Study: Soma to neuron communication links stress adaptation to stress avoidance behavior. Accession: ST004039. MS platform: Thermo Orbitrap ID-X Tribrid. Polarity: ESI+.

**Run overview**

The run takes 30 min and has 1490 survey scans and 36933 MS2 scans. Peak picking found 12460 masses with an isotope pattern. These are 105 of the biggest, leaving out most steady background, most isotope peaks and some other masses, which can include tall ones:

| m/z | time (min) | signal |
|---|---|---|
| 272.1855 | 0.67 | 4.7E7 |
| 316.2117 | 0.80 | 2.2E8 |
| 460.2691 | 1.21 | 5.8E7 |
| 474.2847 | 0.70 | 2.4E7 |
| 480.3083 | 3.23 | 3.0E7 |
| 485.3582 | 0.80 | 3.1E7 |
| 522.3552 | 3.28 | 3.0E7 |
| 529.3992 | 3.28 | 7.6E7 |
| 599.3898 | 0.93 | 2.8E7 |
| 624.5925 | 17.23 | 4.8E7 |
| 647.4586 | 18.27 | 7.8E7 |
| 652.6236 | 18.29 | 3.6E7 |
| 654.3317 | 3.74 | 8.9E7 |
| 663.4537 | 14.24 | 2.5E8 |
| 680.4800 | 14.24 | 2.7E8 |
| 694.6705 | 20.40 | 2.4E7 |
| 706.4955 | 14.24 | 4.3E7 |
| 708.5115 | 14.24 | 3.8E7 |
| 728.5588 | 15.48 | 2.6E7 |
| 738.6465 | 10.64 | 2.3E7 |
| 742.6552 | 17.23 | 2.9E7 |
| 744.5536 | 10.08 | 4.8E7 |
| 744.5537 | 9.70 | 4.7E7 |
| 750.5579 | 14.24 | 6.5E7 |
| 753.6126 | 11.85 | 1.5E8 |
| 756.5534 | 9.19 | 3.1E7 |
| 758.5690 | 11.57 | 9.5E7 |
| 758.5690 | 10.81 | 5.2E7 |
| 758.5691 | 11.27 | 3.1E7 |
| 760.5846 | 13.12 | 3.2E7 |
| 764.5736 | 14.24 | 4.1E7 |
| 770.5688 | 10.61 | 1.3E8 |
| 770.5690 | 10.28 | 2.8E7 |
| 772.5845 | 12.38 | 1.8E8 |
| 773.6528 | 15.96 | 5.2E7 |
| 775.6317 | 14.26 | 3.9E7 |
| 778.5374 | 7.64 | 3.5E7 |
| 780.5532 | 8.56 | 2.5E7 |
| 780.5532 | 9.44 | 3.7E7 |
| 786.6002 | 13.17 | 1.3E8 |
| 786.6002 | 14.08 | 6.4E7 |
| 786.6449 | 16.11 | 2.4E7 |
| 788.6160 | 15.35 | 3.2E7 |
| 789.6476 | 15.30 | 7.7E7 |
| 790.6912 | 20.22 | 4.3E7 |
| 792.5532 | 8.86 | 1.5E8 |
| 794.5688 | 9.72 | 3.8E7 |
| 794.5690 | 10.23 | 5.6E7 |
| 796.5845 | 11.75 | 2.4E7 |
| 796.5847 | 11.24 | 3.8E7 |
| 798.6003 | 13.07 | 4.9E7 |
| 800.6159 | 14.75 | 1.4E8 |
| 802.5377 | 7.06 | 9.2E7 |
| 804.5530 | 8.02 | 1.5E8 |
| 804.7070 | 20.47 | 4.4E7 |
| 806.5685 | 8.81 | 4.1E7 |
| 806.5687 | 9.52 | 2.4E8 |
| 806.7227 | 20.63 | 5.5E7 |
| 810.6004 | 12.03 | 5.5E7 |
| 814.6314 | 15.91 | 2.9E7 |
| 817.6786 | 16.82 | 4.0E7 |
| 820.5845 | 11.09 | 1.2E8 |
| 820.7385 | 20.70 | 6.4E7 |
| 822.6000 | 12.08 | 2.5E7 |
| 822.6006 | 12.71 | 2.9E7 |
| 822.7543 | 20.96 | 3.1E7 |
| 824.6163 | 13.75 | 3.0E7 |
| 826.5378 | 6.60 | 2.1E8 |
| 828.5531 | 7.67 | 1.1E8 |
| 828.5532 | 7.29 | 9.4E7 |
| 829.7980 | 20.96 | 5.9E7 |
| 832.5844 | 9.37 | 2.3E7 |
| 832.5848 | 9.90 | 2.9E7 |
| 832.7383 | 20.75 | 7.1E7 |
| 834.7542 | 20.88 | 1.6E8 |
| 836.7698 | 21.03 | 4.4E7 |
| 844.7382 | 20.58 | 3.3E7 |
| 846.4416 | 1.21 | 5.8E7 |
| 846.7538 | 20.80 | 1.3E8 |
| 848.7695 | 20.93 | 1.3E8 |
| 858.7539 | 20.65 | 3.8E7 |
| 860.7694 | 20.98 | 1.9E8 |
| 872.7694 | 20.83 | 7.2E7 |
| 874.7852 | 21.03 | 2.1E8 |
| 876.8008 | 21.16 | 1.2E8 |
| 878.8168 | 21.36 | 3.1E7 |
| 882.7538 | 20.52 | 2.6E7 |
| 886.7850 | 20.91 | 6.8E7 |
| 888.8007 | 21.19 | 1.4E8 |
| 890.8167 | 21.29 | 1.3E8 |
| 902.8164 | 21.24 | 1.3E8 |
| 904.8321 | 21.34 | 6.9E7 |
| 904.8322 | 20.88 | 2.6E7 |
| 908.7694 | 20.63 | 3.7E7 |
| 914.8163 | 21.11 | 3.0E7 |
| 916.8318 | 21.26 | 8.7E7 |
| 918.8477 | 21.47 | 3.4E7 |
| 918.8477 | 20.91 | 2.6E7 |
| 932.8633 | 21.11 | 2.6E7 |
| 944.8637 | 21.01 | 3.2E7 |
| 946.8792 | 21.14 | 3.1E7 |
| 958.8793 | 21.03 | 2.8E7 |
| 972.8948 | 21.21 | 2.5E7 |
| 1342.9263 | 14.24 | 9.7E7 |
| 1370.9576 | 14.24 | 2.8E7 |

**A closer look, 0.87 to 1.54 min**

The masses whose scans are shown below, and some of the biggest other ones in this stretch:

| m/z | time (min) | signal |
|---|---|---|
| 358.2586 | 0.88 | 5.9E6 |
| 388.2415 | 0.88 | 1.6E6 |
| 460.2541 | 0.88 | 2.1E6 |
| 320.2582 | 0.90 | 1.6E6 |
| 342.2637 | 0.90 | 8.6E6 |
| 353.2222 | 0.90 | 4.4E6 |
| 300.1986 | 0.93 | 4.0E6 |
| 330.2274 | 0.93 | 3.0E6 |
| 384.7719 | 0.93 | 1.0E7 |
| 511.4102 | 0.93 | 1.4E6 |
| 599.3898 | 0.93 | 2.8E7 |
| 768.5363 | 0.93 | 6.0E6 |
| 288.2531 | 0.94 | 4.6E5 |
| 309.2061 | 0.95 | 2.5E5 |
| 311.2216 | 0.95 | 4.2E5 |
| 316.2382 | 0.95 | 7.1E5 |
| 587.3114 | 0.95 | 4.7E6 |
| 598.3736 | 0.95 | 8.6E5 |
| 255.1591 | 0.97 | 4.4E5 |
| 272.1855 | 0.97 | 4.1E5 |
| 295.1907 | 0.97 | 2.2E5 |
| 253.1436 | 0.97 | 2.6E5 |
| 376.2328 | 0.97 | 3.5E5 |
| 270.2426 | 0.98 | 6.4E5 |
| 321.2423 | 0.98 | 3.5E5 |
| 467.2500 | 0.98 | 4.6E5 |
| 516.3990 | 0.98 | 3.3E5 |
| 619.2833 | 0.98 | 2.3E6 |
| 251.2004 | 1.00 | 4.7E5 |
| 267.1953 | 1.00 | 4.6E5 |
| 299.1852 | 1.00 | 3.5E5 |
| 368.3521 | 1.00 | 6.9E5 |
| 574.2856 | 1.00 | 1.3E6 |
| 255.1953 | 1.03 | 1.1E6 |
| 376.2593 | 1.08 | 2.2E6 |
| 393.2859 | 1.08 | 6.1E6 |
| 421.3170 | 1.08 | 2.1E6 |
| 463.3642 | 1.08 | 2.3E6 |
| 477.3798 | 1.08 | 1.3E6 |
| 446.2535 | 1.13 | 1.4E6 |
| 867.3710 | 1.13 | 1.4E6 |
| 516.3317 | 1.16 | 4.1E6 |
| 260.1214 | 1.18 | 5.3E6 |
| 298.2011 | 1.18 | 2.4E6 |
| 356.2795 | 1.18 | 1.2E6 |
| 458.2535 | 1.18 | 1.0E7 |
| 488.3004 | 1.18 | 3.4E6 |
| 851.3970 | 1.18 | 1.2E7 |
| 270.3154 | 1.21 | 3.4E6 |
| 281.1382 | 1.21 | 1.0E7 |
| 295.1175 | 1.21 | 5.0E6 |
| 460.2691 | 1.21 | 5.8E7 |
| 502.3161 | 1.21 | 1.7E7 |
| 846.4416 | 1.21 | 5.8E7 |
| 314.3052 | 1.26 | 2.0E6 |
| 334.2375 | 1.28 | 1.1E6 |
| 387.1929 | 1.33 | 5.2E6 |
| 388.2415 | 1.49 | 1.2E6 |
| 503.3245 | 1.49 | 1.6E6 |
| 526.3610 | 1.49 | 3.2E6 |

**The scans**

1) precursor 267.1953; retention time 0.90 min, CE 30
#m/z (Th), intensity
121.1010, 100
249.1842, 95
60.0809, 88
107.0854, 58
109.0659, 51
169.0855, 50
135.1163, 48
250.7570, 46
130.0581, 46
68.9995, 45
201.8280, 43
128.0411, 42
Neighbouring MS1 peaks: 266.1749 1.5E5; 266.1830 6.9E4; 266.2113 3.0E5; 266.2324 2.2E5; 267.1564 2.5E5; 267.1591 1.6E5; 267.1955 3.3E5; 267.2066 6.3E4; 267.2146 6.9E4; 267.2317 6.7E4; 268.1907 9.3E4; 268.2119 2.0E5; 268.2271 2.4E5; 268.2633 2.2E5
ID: Tentative composition C16H27O3+. The spectrum may be mixed.

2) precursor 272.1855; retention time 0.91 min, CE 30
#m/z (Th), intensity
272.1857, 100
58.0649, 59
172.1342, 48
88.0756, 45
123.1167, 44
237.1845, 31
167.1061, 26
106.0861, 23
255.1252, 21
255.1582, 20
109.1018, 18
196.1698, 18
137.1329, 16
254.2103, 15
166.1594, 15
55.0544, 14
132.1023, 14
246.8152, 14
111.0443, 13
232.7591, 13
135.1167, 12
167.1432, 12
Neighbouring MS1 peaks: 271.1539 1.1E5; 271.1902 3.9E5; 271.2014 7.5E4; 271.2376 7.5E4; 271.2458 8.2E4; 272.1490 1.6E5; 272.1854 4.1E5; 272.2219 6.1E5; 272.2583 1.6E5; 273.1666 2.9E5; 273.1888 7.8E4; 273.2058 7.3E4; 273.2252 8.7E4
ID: Composition C14H26NO4+; not identified further.
Peak formulas, by exact mass: 55.0544 C4H7+; 58.0649 C3H8N+; 88.0756 C4H10NO+; 106.0861 C4H12NO2+; 109.1018 C8H13+; 111.0443 C6H7O2+; 123.1167 C9H15+; 132.1023 C6H14NO2+; 135.1167 C10H15+; 137.1329 C10H17+; 166.1594 C11H20N+; 167.1061 C10H15O2+; 167.1432 C11H19O+; 196.1698 C12H22NO+; 255.1582 C14H23O4+; 272.1857 C14H26NO4+ precursor

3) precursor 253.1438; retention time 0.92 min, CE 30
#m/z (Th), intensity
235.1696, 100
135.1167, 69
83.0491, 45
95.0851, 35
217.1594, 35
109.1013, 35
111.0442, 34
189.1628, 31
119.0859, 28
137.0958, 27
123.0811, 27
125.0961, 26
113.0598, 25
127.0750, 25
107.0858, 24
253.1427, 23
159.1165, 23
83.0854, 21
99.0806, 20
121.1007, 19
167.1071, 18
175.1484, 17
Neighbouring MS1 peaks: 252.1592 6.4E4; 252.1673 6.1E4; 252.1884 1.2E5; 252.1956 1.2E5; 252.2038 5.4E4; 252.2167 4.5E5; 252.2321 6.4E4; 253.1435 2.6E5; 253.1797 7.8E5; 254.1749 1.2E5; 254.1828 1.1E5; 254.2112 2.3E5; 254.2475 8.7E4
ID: Composition C14H21O4+; not identified further. Possibly formed in the source. The spectrum may be mixed.
Peak formulas, by exact mass: 83.0491 C5H7O+; 83.0854 C6H11+; 95.0851 C7H11+; 99.0806 C6H11O+; 107.0858 C8H11+; 109.1013 C8H13+; 111.0442 C6H7O2+; 113.0598 C6H9O2+; 119.0859 C9H11+; 121.1007 C9H13+; 123.0811 C8H11O+; 125.0961 C8H13O+; 127.0750 C7H11O2+; 135.1167 C10H15+; 137.0958 C9H13O+; 159.1165 C12H15+; 167.1071 C10H15O2+; 175.1484 C13H19+; 253.1427 C14H21O4+ precursor

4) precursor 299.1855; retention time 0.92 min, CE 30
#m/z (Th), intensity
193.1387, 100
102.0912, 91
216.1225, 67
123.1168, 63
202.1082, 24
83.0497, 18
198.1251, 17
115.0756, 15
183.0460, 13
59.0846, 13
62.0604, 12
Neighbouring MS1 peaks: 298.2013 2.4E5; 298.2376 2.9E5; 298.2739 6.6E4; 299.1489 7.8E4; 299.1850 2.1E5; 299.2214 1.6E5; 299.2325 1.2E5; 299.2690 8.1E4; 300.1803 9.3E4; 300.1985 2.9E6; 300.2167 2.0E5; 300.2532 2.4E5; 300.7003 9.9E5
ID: Tentative composition C16H27O5+. Another ion of the same compound would help confirm this. Some main peaks are unassigned, so the spectrum may be mixed. The spectrum may be mixed.

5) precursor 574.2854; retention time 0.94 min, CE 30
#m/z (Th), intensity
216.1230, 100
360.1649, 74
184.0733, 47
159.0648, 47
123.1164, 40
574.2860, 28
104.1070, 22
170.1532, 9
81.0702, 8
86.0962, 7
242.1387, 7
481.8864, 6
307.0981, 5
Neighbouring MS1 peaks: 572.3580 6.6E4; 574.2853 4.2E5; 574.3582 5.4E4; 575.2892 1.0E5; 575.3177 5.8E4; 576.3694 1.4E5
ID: Fragments with one fitting formula: 170.1532 C10H20NO+, 159.0648 C7H11O4+, 123.1164 C9H15+, 104.1070 C5H14NO+, 86.0962 C5H12N+, 81.0702 C6H9+. Commonly read as 104.1070 (choline), though other structures fit.

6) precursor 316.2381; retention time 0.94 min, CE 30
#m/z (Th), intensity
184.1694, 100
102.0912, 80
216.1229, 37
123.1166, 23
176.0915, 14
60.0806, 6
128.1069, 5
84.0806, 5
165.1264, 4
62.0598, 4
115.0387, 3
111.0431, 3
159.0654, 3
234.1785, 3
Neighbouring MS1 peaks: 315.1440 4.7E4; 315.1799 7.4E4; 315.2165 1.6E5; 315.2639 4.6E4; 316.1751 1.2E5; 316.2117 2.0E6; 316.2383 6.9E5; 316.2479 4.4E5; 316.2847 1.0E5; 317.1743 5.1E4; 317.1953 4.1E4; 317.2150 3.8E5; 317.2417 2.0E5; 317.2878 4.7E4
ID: Fragments with one fitting formula: 128.1069 C7H14NO+, 123.1166 C9H15+, 102.0912 C5H12NO+, 60.0806 C3H10N+. The spectrum may be mixed.

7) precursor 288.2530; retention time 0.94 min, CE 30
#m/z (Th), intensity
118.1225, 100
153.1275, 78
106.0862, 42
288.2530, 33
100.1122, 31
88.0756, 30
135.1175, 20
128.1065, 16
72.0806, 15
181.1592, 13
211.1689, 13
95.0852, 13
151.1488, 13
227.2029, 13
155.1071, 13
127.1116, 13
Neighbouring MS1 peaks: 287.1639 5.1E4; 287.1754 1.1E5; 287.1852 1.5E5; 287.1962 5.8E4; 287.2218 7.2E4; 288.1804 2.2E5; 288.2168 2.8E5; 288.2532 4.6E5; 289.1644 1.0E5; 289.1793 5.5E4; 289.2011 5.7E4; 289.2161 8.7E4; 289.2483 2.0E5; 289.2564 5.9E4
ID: Tentative composition C16H34NO3+. The spectrum may be mixed.
Peak formulas, by exact mass: 72.0806 C4H10N+; 88.0756 C4H10NO+; 95.0852 C7H11+; 100.1122 C6H14N+; 106.0862 C4H12NO2+; 118.1225 C6H16NO+; 127.1116 C8H15O+; 128.1065 C7H14NO+; 135.1175 C10H15+; 151.1488 C11H19+; 153.1275 C10H17O+; 155.1071 C9H15O2+; 211.1689 C13H23O2+; 288.2530 C16H34NO3+ precursor

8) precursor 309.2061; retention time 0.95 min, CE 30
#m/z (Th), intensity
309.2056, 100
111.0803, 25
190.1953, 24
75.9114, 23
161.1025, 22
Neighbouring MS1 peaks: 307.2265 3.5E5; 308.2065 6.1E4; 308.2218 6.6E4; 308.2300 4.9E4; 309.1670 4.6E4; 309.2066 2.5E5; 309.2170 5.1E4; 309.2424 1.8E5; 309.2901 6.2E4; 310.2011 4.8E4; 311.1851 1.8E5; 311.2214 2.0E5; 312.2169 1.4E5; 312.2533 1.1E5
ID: Composition C18H29O4+; not identified further. This scan alone may not settle the call. The spectrum may be mixed.

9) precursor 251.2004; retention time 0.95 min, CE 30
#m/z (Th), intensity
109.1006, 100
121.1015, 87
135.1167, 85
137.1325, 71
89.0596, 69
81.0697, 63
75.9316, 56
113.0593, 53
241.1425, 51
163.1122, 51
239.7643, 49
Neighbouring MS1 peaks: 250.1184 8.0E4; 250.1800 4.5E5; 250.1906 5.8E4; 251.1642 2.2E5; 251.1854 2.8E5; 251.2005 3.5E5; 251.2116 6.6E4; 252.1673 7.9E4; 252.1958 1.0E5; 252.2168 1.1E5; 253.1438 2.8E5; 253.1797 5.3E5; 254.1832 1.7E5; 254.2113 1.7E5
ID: Tentative composition C16H27O2+. The spectrum may be mixed.
Chance of each structure for C16H26O2 [M+H]+: CC(=O)OC(C)=CCC1C(C)(C)CCC2CC21C, p=16%; COC12CCC3=CCCC(C)C3(C)C1C(C)CO2, p=10%; C=CC(C)(CCC=C(C)CCC=C(C)C)OC=O, p=8%; something else, p=66%
Peak formulas, by exact mass: 81.0697 C6H9+; 109.1006 C8H13+; 113.0593 C6H9O2+; 121.1015 C9H13+; 135.1167 C10H15+; 137.1325 C10H17+; 163.1122 C11H15O+

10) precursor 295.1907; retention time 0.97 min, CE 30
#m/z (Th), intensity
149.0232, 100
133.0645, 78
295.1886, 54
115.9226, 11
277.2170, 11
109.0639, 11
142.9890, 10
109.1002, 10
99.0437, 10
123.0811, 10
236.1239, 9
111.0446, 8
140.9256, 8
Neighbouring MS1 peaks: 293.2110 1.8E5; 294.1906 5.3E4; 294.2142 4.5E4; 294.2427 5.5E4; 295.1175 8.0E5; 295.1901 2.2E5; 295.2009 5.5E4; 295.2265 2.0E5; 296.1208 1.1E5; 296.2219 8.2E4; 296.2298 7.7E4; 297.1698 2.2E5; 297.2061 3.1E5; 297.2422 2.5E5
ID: Tentative composition C17H27O4+. This scan alone may not settle the call. The spectrum may be mixed.
Peak formulas, by exact mass: 99.0437 C5H7O2+; 109.0639 C7H9O+; 109.1002 C8H13+; 111.0446 C6H7O2+; 123.0811 C8H11O+; 133.0645 C9H9O+; 149.0232 C8H5O3+; 295.1886 C17H27O4+ precursor

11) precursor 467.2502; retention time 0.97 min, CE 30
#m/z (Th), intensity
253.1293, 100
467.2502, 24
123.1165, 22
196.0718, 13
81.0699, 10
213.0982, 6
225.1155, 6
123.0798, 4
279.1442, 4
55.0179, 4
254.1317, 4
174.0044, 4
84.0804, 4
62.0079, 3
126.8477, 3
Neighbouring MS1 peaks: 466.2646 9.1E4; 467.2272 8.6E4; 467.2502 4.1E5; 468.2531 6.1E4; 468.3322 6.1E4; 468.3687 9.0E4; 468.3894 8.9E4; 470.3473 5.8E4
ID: Fragments with one fitting formula: 123.1165 C9H15+, 81.0699 C6H9+. Tentative formulas, best first: C22H35N4O7+, score 0.39.

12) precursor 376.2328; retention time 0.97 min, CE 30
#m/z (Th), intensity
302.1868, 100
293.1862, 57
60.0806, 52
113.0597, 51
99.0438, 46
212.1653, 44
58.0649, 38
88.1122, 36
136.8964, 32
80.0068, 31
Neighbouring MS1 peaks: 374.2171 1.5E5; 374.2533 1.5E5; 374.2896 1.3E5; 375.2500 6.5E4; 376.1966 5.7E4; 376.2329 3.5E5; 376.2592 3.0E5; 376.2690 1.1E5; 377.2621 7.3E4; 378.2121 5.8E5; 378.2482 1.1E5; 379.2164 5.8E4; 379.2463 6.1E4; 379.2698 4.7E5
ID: Tentative composition C18H34NO7+. Another ion of the same compound would help confirm this. The spectrum may be mixed.

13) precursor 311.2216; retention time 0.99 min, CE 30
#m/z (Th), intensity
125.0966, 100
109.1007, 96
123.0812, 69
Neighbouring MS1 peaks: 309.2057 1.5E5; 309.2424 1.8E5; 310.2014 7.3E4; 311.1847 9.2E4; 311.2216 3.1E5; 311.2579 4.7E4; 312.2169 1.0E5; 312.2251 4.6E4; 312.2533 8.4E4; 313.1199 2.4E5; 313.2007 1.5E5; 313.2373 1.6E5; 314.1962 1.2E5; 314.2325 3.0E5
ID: Composition C18H31O4+; not identified further.
Peak formulas, by exact mass: 109.1007 C8H13+; 123.0812 C8H11O+; 125.0966 C8H13O+

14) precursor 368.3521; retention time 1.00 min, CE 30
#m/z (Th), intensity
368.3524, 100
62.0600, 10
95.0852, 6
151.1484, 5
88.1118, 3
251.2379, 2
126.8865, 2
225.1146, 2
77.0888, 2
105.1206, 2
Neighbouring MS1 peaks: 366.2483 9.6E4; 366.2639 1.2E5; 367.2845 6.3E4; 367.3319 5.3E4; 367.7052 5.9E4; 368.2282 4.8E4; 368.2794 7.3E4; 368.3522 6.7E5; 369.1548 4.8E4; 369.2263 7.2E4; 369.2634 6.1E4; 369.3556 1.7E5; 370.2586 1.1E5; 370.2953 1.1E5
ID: N-acylethanolamine; NAE 21:1; C23H45NO2; [M+H]+. Double-bond position and branching are not determined.
Peak formulas, by exact mass: 62.0600 C2H8NO+; 88.1118 C5H14N+; 95.0852 C7H11+; 151.1484 C11H19+; 368.3524 C23H46NO2+ precursor

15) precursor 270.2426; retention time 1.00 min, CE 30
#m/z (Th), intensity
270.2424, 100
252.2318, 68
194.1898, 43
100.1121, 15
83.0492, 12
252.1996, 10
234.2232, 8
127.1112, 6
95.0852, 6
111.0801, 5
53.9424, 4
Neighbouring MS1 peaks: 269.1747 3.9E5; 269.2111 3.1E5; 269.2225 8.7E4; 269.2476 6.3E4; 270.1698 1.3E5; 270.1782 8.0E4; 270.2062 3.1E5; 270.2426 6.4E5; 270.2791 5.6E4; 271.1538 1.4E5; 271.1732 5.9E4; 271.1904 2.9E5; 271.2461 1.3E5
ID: Likely formula C16H31NO2 ([M+H]+, ion C16H32NO2+).
Peak formulas, by exact mass: 83.0492 C5H7O+; 95.0852 C7H11+; 100.1121 C6H14N+; 111.0801 C7H11O+; 127.1112 C8H15O+; 194.1898 C13H24N+; 252.2318 C16H30NO+; 270.2424 C16H32NO2+ precursor

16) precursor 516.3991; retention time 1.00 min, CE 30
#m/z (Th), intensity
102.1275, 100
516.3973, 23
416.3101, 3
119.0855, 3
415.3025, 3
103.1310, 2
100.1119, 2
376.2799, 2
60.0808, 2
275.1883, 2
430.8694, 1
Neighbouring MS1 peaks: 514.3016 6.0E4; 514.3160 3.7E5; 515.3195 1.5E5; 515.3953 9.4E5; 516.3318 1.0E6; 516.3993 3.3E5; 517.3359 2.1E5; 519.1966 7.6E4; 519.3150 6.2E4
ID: Tentative composition C27H54N3O6+. Another ion of the same compound would help confirm this. The spectrum may be mixed.
Peak formulas, by exact mass: 102.1275 C6H16N+; 516.3973 C27H54N3O6+ precursor

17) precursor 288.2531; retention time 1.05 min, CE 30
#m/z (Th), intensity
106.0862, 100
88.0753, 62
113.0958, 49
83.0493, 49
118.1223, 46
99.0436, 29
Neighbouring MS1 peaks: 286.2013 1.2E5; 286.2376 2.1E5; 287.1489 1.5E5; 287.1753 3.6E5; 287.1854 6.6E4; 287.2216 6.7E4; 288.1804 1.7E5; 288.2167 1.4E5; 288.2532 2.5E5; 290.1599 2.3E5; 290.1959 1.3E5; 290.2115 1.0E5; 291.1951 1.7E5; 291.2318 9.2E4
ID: Composition C16H34NO3+; not identified further.
Peak formulas, by exact mass: 83.0493 C5H7O+; 99.0436 C5H7O2+; 113.0958 C7H13O+

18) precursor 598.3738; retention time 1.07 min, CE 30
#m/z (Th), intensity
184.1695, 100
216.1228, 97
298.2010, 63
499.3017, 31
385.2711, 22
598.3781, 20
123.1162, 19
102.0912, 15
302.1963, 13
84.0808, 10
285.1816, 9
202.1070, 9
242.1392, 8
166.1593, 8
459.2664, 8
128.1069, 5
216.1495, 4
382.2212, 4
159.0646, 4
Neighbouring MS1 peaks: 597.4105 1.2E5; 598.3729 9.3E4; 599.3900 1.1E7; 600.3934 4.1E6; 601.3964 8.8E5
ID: Fragments with one fitting formula: 123.1162 C9H15+, 102.0912 C5H12NO+, 84.0808 C5H10N+.

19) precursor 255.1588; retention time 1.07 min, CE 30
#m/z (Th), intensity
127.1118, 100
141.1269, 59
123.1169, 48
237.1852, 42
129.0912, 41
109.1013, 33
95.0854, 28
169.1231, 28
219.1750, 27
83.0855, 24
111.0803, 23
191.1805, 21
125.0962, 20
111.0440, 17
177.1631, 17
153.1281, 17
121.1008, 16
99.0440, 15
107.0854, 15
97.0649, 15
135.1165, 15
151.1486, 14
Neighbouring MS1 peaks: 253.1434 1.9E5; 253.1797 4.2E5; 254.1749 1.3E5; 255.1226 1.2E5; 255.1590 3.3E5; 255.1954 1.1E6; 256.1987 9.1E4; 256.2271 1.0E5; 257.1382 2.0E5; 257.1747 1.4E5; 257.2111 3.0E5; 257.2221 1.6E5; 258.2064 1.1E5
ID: Likely formula C14H22O4 ([M+H]+, ion C14H23O4+). The spectrum may be mixed.
Peak formulas, by exact mass: 83.0855 C6H11+; 95.0854 C7H11+; 97.0649 C6H9O+; 99.0440 C5H7O2+; 107.0854 C8H11+; 109.1013 C8H13+; 111.0440 C6H7O2+; 111.0803 C7H11O+; 121.1008 C9H13+; 123.1169 C9H15+; 125.0962 C8H13O+; 127.1118 C8H15O+; 129.0912 C7H13O2+; 135.1165 C10H15+; 141.1269 C9H17O+; 151.1486 C11H19+; 153.1281 C10H17O+; 177.1631 C13H21+

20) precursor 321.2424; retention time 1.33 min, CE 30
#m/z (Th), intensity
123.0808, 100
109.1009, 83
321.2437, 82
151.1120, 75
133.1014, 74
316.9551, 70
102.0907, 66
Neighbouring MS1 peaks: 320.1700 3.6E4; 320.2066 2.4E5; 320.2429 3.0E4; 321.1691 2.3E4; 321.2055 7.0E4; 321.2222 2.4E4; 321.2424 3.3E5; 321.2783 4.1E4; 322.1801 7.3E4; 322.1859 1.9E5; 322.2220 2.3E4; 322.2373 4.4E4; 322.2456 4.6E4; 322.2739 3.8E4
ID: Tentative composition C20H33O3+.
Chance of each structure for C20H32O3 [M+H]+: CC1=CCC2(C(C)C)CCC(C)(O2)C(O)CC(=O)C(C)=CCC1, p=10%; something else, p=90%
Peak formulas, by exact mass: 109.1009 C8H13+; 123.0808 C8H11O+; 133.1014 C10H13+; 151.1120 C10H15O+; 321.2437 C20H33O3+ precursor

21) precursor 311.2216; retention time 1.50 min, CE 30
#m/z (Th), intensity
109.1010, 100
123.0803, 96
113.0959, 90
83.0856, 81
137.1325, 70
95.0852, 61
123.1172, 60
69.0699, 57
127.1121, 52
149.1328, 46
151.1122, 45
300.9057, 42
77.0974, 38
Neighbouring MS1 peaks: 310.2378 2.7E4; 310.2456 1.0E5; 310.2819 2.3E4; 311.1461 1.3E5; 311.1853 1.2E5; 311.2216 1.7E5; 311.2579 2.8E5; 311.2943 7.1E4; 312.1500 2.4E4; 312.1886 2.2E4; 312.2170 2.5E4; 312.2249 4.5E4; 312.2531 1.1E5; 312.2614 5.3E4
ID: Tentative composition C18H31O4+. The spectrum may be mixed.
Peak formulas, by exact mass: 69.0699 C5H9+; 83.0856 C6H11+; 95.0852 C7H11+; 109.1010 C8H13+; 113.0959 C7H13O+; 123.0803 C8H11O+; 123.1172 C9H15+; 127.1121 C8H15O+; 137.1325 C10H17+; 149.1328 C11H17+; 151.1122 C10H15O+

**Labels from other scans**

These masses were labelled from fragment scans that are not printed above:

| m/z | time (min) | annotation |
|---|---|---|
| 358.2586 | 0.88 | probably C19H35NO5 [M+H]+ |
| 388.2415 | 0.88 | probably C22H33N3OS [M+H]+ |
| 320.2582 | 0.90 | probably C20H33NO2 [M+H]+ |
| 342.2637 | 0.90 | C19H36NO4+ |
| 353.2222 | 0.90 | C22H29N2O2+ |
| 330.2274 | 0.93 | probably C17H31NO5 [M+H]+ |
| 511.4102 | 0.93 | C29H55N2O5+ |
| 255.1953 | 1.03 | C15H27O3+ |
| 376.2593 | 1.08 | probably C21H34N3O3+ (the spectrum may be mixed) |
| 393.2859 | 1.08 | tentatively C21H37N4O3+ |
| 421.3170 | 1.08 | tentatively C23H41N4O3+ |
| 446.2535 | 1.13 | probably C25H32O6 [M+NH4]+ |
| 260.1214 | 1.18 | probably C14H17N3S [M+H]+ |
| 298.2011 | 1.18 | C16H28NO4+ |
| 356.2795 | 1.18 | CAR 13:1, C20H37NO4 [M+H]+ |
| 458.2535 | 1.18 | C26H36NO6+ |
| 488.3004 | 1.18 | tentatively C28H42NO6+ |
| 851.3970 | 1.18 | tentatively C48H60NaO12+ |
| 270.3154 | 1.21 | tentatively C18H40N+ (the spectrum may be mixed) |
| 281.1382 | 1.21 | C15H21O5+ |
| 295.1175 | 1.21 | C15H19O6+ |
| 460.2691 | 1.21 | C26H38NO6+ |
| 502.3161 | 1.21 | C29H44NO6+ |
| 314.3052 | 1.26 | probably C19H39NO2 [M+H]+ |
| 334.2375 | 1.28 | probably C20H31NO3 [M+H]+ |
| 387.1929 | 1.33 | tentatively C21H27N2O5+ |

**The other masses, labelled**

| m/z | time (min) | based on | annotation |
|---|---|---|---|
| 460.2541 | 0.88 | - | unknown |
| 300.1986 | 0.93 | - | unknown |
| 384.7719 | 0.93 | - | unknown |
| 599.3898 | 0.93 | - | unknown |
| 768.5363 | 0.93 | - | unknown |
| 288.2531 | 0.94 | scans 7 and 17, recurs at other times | tentatively C16H34NO3+ (the spectrum may be mixed) (perhaps background, or a peak's tail) |
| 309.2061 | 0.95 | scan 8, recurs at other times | probably C18H29O4+ (the spectrum may be mixed) (perhaps background, or a peak's tail) |
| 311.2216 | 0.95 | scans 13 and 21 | C18H31O4+ |
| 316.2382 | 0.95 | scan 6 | unknown |
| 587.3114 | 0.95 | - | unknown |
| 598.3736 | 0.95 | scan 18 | unknown |
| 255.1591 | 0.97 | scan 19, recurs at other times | probably C14H22O4 [M+H]+ (the spectrum may be mixed) (perhaps background, or a peak's tail) |
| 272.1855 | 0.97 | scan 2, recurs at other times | C14H26NO4+ (perhaps background, or a peak's tail) |
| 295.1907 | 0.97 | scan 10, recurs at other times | tentatively C17H27O4+ (the spectrum may be mixed) (perhaps background, or a peak's tail) |
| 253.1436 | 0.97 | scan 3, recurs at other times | C14H21O4+ (the spectrum may be mixed) (perhaps background, or a peak's tail) |
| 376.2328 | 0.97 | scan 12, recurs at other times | tentatively C18H34NO7+ (the spectrum may be mixed) (perhaps background, or a peak's tail) |
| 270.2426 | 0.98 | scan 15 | probably C16H31NO2 [M+H]+ |
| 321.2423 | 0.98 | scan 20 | tentatively C20H33O3+ |
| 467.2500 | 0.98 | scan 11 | unknown |
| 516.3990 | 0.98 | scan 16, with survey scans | probably an isotope peak of 515.3951, and not the ion that its scan alone suggests |
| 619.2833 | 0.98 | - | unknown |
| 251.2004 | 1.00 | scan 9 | tentatively C16H27O2+ (the spectrum may be mixed) |
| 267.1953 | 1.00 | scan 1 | tentatively C16H27O3+ (the spectrum may be mixed) |
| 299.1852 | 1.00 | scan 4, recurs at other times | tentatively C16H27O5+ (the spectrum may be mixed) (perhaps background, or a peak's tail) |
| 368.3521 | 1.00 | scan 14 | NAE 21:1, C23H45NO2 [M+H]+ |
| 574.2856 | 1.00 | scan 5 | unknown |
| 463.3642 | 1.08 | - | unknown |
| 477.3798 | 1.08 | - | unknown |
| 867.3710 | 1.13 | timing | probably [M+K]+ of the molecule that gives 851.3970 (tentatively C48H60O12) |
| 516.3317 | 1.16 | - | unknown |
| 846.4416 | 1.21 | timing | probably [M+NH4]+ of the molecule that gives 851.3970 (tentatively C48H60O12) |
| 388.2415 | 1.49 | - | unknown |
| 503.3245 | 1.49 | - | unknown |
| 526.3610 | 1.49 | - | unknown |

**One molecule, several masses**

- At 1.18 min, 3 masses probably come from one molecule, C48H60O12: 851.3970 [M+Na]+, 846.4416 [M+NH4]+ and 867.3710 [M+K]+.